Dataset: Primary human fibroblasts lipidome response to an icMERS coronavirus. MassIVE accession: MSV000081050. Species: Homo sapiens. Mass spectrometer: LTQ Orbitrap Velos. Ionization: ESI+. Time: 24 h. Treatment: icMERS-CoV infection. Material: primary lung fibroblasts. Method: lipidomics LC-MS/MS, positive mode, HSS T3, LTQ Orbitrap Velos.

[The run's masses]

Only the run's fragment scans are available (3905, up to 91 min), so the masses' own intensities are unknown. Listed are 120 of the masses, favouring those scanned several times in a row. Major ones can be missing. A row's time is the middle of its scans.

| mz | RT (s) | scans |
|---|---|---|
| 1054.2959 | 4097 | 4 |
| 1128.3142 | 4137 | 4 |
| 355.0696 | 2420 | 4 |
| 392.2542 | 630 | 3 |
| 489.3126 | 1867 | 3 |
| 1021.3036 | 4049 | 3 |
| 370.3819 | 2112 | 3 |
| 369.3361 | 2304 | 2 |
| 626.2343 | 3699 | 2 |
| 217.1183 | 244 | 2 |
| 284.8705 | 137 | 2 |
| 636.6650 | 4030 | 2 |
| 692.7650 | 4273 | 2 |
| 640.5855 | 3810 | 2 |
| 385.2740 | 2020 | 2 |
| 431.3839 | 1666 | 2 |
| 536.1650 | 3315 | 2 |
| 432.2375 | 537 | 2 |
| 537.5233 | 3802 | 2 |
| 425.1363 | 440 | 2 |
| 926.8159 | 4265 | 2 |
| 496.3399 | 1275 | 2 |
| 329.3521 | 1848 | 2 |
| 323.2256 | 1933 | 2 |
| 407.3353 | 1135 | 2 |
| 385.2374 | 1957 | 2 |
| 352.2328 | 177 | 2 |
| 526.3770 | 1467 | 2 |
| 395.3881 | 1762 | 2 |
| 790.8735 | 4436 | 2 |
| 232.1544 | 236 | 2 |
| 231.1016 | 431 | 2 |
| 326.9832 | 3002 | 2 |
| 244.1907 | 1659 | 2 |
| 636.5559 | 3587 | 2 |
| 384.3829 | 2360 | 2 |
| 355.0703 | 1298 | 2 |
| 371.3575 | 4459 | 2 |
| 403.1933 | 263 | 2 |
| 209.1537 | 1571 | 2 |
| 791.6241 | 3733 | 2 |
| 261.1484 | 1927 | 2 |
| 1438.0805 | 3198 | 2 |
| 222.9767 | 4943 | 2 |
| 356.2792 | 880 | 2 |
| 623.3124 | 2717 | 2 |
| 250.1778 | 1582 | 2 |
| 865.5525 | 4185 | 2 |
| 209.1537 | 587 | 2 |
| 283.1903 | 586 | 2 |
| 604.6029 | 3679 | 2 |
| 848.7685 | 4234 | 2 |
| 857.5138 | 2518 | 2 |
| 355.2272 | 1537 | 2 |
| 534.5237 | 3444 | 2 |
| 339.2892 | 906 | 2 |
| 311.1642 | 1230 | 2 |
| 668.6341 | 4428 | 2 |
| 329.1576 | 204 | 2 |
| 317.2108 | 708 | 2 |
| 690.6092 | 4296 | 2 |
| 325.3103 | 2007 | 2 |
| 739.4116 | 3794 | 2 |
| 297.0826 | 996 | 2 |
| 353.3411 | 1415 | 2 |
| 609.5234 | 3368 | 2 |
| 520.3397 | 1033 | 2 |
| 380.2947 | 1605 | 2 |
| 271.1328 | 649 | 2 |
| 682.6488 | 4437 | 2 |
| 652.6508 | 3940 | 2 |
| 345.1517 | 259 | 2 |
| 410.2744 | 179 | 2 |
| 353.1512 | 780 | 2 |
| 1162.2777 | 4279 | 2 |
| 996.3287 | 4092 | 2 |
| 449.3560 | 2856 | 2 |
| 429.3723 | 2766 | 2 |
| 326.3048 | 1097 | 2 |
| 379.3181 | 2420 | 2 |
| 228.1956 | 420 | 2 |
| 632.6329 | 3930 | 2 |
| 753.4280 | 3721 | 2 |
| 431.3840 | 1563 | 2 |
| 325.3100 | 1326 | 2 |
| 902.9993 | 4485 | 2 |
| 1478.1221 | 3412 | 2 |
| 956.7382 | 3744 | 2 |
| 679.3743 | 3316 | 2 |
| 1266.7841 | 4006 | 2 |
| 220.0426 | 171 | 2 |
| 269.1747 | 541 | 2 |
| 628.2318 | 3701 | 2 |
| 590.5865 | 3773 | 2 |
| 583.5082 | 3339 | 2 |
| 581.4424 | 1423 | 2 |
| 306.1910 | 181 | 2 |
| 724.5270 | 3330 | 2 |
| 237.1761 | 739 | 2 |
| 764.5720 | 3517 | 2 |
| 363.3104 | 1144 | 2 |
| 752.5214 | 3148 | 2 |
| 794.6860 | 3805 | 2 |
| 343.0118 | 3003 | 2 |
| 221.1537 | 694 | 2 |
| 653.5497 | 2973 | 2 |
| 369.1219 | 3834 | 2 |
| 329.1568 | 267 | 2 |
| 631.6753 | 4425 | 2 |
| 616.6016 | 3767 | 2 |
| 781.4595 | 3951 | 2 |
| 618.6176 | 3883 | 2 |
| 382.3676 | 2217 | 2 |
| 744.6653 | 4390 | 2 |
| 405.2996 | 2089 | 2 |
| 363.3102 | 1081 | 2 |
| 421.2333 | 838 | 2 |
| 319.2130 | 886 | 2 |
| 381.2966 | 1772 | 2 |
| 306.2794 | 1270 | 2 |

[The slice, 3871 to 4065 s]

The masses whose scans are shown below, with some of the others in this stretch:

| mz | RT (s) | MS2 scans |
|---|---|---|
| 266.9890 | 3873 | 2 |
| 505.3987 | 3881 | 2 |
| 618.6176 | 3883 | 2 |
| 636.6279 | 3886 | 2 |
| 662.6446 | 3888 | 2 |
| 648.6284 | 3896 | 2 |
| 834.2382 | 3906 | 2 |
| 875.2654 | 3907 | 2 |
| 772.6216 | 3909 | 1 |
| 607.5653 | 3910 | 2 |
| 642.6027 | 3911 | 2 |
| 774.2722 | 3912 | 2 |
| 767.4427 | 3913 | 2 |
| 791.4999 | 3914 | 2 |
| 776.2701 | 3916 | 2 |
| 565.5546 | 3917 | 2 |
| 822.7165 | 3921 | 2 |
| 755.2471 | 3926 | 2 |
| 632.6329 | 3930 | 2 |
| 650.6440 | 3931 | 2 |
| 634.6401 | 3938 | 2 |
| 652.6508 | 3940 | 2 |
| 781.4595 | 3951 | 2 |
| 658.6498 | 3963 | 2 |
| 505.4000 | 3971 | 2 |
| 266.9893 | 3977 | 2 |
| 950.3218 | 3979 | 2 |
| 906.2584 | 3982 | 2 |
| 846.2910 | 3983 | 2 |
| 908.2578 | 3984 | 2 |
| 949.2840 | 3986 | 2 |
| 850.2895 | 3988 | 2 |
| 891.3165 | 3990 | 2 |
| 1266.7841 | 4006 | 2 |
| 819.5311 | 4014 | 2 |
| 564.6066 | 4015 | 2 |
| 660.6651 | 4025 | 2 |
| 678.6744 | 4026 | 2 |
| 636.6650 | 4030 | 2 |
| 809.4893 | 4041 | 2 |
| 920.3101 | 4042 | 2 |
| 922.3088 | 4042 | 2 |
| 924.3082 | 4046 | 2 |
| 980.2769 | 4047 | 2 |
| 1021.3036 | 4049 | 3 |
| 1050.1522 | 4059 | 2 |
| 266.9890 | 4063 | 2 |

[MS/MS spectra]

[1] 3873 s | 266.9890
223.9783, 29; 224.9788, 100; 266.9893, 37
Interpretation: Reads as inorganic or metal-containing ion.

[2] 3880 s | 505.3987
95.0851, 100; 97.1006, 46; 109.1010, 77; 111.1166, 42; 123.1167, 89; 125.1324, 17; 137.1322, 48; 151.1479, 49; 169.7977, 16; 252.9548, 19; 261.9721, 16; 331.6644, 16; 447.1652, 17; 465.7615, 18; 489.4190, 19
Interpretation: Small ions: 151.1479 C11H19+, 137.1322 C10H17+, 125.1324 C9H17+, 123.1167 C9H15+, 111.1166 C8H15+, 109.1010 C8H13+, 97.1006 C7H13+, 95.0851 C7H11+.

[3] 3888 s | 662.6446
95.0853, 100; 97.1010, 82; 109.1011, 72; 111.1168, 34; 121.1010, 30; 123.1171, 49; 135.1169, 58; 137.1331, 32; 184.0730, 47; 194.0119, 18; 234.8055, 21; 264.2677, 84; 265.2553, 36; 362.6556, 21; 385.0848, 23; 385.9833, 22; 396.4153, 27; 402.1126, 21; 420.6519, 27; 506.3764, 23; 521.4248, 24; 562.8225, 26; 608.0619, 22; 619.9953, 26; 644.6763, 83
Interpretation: Small ions: 135.1169 C10H15+, 123.1171 C9H15+, 121.1010 C9H13+, 111.1168 C8H15+, 109.1011 C8H13+, 97.1010 C7H13+, 95.0853 C7H11+.

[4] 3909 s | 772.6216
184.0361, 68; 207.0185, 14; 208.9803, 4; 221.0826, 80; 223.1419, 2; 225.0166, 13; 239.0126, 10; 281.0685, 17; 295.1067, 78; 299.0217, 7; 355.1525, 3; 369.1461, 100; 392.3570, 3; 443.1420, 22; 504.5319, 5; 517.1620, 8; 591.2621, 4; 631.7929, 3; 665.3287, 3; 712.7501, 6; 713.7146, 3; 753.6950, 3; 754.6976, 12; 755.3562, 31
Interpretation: Best ion formula, uncertain: C44H87NO7P+.

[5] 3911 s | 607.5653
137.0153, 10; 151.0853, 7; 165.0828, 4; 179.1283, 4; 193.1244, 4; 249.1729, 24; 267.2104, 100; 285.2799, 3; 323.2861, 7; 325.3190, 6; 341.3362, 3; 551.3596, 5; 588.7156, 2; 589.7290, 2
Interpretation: Composition C39H75O4+; not identified further. This scan alone may not settle the call.
Peak formulas, by exact mass:
- m/z 267.2104 C20H27+

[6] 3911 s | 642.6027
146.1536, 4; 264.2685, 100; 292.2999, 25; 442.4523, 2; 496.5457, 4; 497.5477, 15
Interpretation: Likely the lipid Cer 39:0;O4 (C39H79NO5, [M+H]+).
Peak formulas, by exact mass:
- m/z 264.2685 C18H34N+
- m/z 292.2999 C20H38N+
- m/z 496.5457 C33H70NO+

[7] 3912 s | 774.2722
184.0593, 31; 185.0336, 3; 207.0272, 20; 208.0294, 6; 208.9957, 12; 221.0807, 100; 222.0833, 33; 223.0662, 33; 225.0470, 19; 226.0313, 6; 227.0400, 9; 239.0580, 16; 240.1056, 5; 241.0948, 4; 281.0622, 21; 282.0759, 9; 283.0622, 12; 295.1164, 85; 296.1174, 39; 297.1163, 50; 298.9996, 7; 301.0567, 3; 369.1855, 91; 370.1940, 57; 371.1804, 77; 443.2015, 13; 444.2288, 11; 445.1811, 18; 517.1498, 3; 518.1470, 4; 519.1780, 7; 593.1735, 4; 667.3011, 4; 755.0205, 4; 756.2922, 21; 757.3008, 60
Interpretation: Reads as siloxane background ion. This scan alone may not settle the call.

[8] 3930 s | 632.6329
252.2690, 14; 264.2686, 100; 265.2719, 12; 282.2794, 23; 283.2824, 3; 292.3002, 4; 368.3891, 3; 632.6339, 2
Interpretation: Composition C42H82NO2+; not identified further.
Peak formulas, by exact mass:
- m/z 252.2690 C17H34N+
- m/z 264.2686 C18H34N+
- m/z 282.2794 C18H36NO+
- m/z 632.6339 C42H82NO2+ precursor

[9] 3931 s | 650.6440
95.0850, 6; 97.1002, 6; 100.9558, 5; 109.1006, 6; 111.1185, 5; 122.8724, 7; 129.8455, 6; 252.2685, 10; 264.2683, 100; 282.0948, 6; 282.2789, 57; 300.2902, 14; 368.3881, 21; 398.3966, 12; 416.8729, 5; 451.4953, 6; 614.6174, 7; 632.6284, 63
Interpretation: Cer 18:1;O2/24:0, C42H83NO3, [M+H]+; ceramide by its class-specific fragments.
Peak formulas, by exact mass:
- m/z 95.0850 C7H11+
- m/z 97.1002 C7H13+
- m/z 109.1006 C8H13+
- m/z 252.2685 C17H34N+
- m/z 264.2683 C18H34N+
- m/z 282.2789 C18H36NO+
- m/z 300.2902 C18H38NO2+
- m/z 368.3881 C24H50NO+

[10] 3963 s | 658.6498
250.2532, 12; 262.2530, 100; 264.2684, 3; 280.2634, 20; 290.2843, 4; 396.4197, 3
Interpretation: Composition C44H84NO2+; not identified further.
Peak formulas, by exact mass:
- m/z 250.2532 C17H32N+
- m/z 262.2530 C18H32N+
- m/z 280.2634 C18H34NO+

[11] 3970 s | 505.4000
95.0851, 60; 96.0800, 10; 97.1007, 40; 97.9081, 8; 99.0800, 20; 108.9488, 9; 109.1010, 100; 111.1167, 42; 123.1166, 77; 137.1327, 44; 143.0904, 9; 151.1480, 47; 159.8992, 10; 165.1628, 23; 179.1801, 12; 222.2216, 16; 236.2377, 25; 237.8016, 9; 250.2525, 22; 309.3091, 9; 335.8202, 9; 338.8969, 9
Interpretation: Candidate ion formulas, none certain: C30H53N2O4+ 0.72. The first would be C30H52N2O4 as [M+H]+. If C30H53N2O4+: assigned ions: 250.2525 C17H32N+, 236.2377 C16H30N+, 222.2216 C15H28N+, 179.1801 C13H23+, 165.1628 C12H21+, 151.1480 C11H19+, 137.1327 C10H17+, 123.1166 C9H15+, 111.1167 C8H15+, 109.1010 C8H13+, 99.0800 C6H11O+, 97.1007 C7H13+, 96.0800 C6H10N+, 95.0851 C7H11+.

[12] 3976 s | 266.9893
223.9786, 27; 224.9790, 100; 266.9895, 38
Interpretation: Reads as inorganic or metal-containing ion.

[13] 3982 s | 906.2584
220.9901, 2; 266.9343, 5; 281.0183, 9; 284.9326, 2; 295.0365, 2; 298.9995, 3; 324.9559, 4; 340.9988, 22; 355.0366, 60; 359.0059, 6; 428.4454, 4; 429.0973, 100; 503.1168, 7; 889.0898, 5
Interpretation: Reads as siloxane background ion. This scan alone may not settle the call.

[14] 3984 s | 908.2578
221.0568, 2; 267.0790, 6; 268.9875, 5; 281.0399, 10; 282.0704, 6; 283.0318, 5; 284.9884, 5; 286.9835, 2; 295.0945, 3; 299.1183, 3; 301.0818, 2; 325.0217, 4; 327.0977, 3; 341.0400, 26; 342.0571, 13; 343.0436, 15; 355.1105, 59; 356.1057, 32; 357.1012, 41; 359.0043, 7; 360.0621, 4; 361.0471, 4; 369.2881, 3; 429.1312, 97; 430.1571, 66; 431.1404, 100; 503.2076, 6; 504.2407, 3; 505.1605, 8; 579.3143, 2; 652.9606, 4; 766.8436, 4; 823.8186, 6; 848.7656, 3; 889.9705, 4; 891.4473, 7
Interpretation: Reads as siloxane background ion. This scan alone may not settle the call.

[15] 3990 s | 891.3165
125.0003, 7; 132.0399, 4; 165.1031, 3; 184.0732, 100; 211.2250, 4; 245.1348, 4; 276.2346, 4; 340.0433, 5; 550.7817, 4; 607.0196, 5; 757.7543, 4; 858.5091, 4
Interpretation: Best ion formula, uncertain: C43H53ClN8O7PS+.
Peak formulas, by exact mass:
- m/z 276.2346 C15H34NOS+

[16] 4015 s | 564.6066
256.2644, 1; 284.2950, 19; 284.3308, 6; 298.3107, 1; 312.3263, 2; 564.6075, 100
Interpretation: Ion C38H78NO+, likely [M+H]+ of C38H77NO; structure open.
Peak formulas, by exact mass:
- m/z 284.2950 C18H38NO+
- m/z 284.3308 C19H42N+
- m/z 298.3107 C19H40NO+
- m/z 312.3263 C20H42NO+
- m/z 564.6075 C38H78NO+ precursor
Ranked candidates for C38H77NO [M+H]+:
- CCCCCCCCCCCCCCCCCCCCNC(=O)CCCCCCCCCCCCCCCCC (in silico) (11%)
- N-octadecylicosanamide, CCCCCCCCCCCCCCCCCCCC(=O)NCCCCCCCCCCCCCCCCCC (7%)
- CCCCCCCCCCCCCCCCCCCNC(=O)CCCCCCCCCCCCCCCCCC (in silico) (7%)
- something else (75%)

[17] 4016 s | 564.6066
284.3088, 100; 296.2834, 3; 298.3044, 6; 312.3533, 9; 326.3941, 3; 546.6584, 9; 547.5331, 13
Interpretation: Best ion formula, uncertain: C38H78NO+. This scan alone may not settle the call.

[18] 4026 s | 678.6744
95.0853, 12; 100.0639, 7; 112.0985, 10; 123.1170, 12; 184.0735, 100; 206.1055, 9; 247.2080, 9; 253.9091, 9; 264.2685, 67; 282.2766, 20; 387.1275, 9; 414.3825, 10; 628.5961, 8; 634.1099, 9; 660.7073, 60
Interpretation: Small ions: 123.1170 C9H15+, 95.0853 C7H11+.

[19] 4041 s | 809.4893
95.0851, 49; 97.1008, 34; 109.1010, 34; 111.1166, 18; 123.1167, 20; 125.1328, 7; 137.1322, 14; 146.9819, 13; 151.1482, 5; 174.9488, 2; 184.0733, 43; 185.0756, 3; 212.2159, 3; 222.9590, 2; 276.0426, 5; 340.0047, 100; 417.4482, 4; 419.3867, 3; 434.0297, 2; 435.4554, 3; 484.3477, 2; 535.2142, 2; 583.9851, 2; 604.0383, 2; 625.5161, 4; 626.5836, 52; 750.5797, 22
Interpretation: Small ions: 151.1482 C11H19+, 137.1322 C10H17+, 125.1328 C9H17+, 123.1167 C9H15+, 111.1166 C8H15+, 109.1010 C8H13+, 97.1008 C7H13+, 95.0851 C7H11+.

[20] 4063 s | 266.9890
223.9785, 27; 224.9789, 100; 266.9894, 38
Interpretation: Reads as inorganic or metal-containing ion.

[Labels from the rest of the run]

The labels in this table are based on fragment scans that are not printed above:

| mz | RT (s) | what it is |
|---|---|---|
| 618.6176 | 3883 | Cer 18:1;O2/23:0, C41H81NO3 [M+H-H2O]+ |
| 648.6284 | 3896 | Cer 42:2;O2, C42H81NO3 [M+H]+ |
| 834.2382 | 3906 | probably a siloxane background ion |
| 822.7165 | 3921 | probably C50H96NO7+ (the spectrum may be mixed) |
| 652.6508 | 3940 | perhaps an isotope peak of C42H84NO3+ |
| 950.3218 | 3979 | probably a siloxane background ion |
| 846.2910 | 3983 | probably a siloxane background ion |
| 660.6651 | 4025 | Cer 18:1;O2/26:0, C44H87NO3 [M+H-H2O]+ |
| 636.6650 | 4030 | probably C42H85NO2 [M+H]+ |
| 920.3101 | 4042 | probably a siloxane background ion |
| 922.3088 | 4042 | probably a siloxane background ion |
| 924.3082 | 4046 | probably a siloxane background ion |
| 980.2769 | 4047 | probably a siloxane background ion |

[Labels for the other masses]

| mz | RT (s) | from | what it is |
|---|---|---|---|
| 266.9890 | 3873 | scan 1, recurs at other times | probably an inorganic or metal-containing ion (perhaps background, or a peak's tail) |
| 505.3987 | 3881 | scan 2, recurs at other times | unassigned (perhaps background, or a peak's tail) |
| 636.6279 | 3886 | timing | probably [M+H]+ of the molecule that gives 618.6176 (Cer 18:1;O2/23:0) |
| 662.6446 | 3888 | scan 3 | unassigned |
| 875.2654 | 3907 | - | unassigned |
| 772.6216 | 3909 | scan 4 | tentatively C44H87NO7P+ |
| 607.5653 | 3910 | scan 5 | probably C39H75O4+ |
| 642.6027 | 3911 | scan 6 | likely Cer 39:0;O4, C39H79NO5 [M+H]+ |
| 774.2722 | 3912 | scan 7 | probably a siloxane background ion |
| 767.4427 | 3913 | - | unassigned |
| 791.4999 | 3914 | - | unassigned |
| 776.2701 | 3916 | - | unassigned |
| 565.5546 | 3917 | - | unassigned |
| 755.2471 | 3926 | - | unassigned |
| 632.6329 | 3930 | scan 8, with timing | probably [M+H-H2O]+ of the molecule that gives 650.6440 (Cer 18:1;O2/24:0) |
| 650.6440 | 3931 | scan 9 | Cer 18:1;O2/24:0, C42H83NO3 [M+H]+ |
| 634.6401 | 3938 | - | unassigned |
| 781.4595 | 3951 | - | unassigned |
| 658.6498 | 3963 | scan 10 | C44H84NO2+ |
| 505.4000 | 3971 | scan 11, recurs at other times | unassigned (perhaps background, or a peak's tail) |
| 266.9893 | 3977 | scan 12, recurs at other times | probably an inorganic or metal-containing ion (perhaps background, or a peak's tail) |
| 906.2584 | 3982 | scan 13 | probably a siloxane background ion |
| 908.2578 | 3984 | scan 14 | probably a siloxane background ion |
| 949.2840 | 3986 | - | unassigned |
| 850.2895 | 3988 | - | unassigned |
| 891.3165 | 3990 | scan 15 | tentatively C43H53ClN8O7PS+ |
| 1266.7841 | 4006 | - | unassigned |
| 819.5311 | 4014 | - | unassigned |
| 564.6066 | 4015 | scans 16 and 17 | probably C38H77NO [M+H]+ |
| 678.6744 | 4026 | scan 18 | unassigned |
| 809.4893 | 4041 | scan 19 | unassigned |
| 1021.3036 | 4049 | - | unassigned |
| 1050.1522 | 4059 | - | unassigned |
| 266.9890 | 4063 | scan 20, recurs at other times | probably an inorganic or metal-containing ion (perhaps background, or a peak's tail) |

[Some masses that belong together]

- At 3883 s, 2 masses probably come from one molecule, Cer 18:1;O2/23:0 (C41H81NO3): 618.6176 [M+H-H2O]+ and 636.6279 [M+H]+.
- At 3931 s, 2 masses probably come from one molecule, Cer 18:1;O2/24:0 (C42H83NO3): 650.6440 [M+H]+ and 632.6329 [M+H-H2O]+.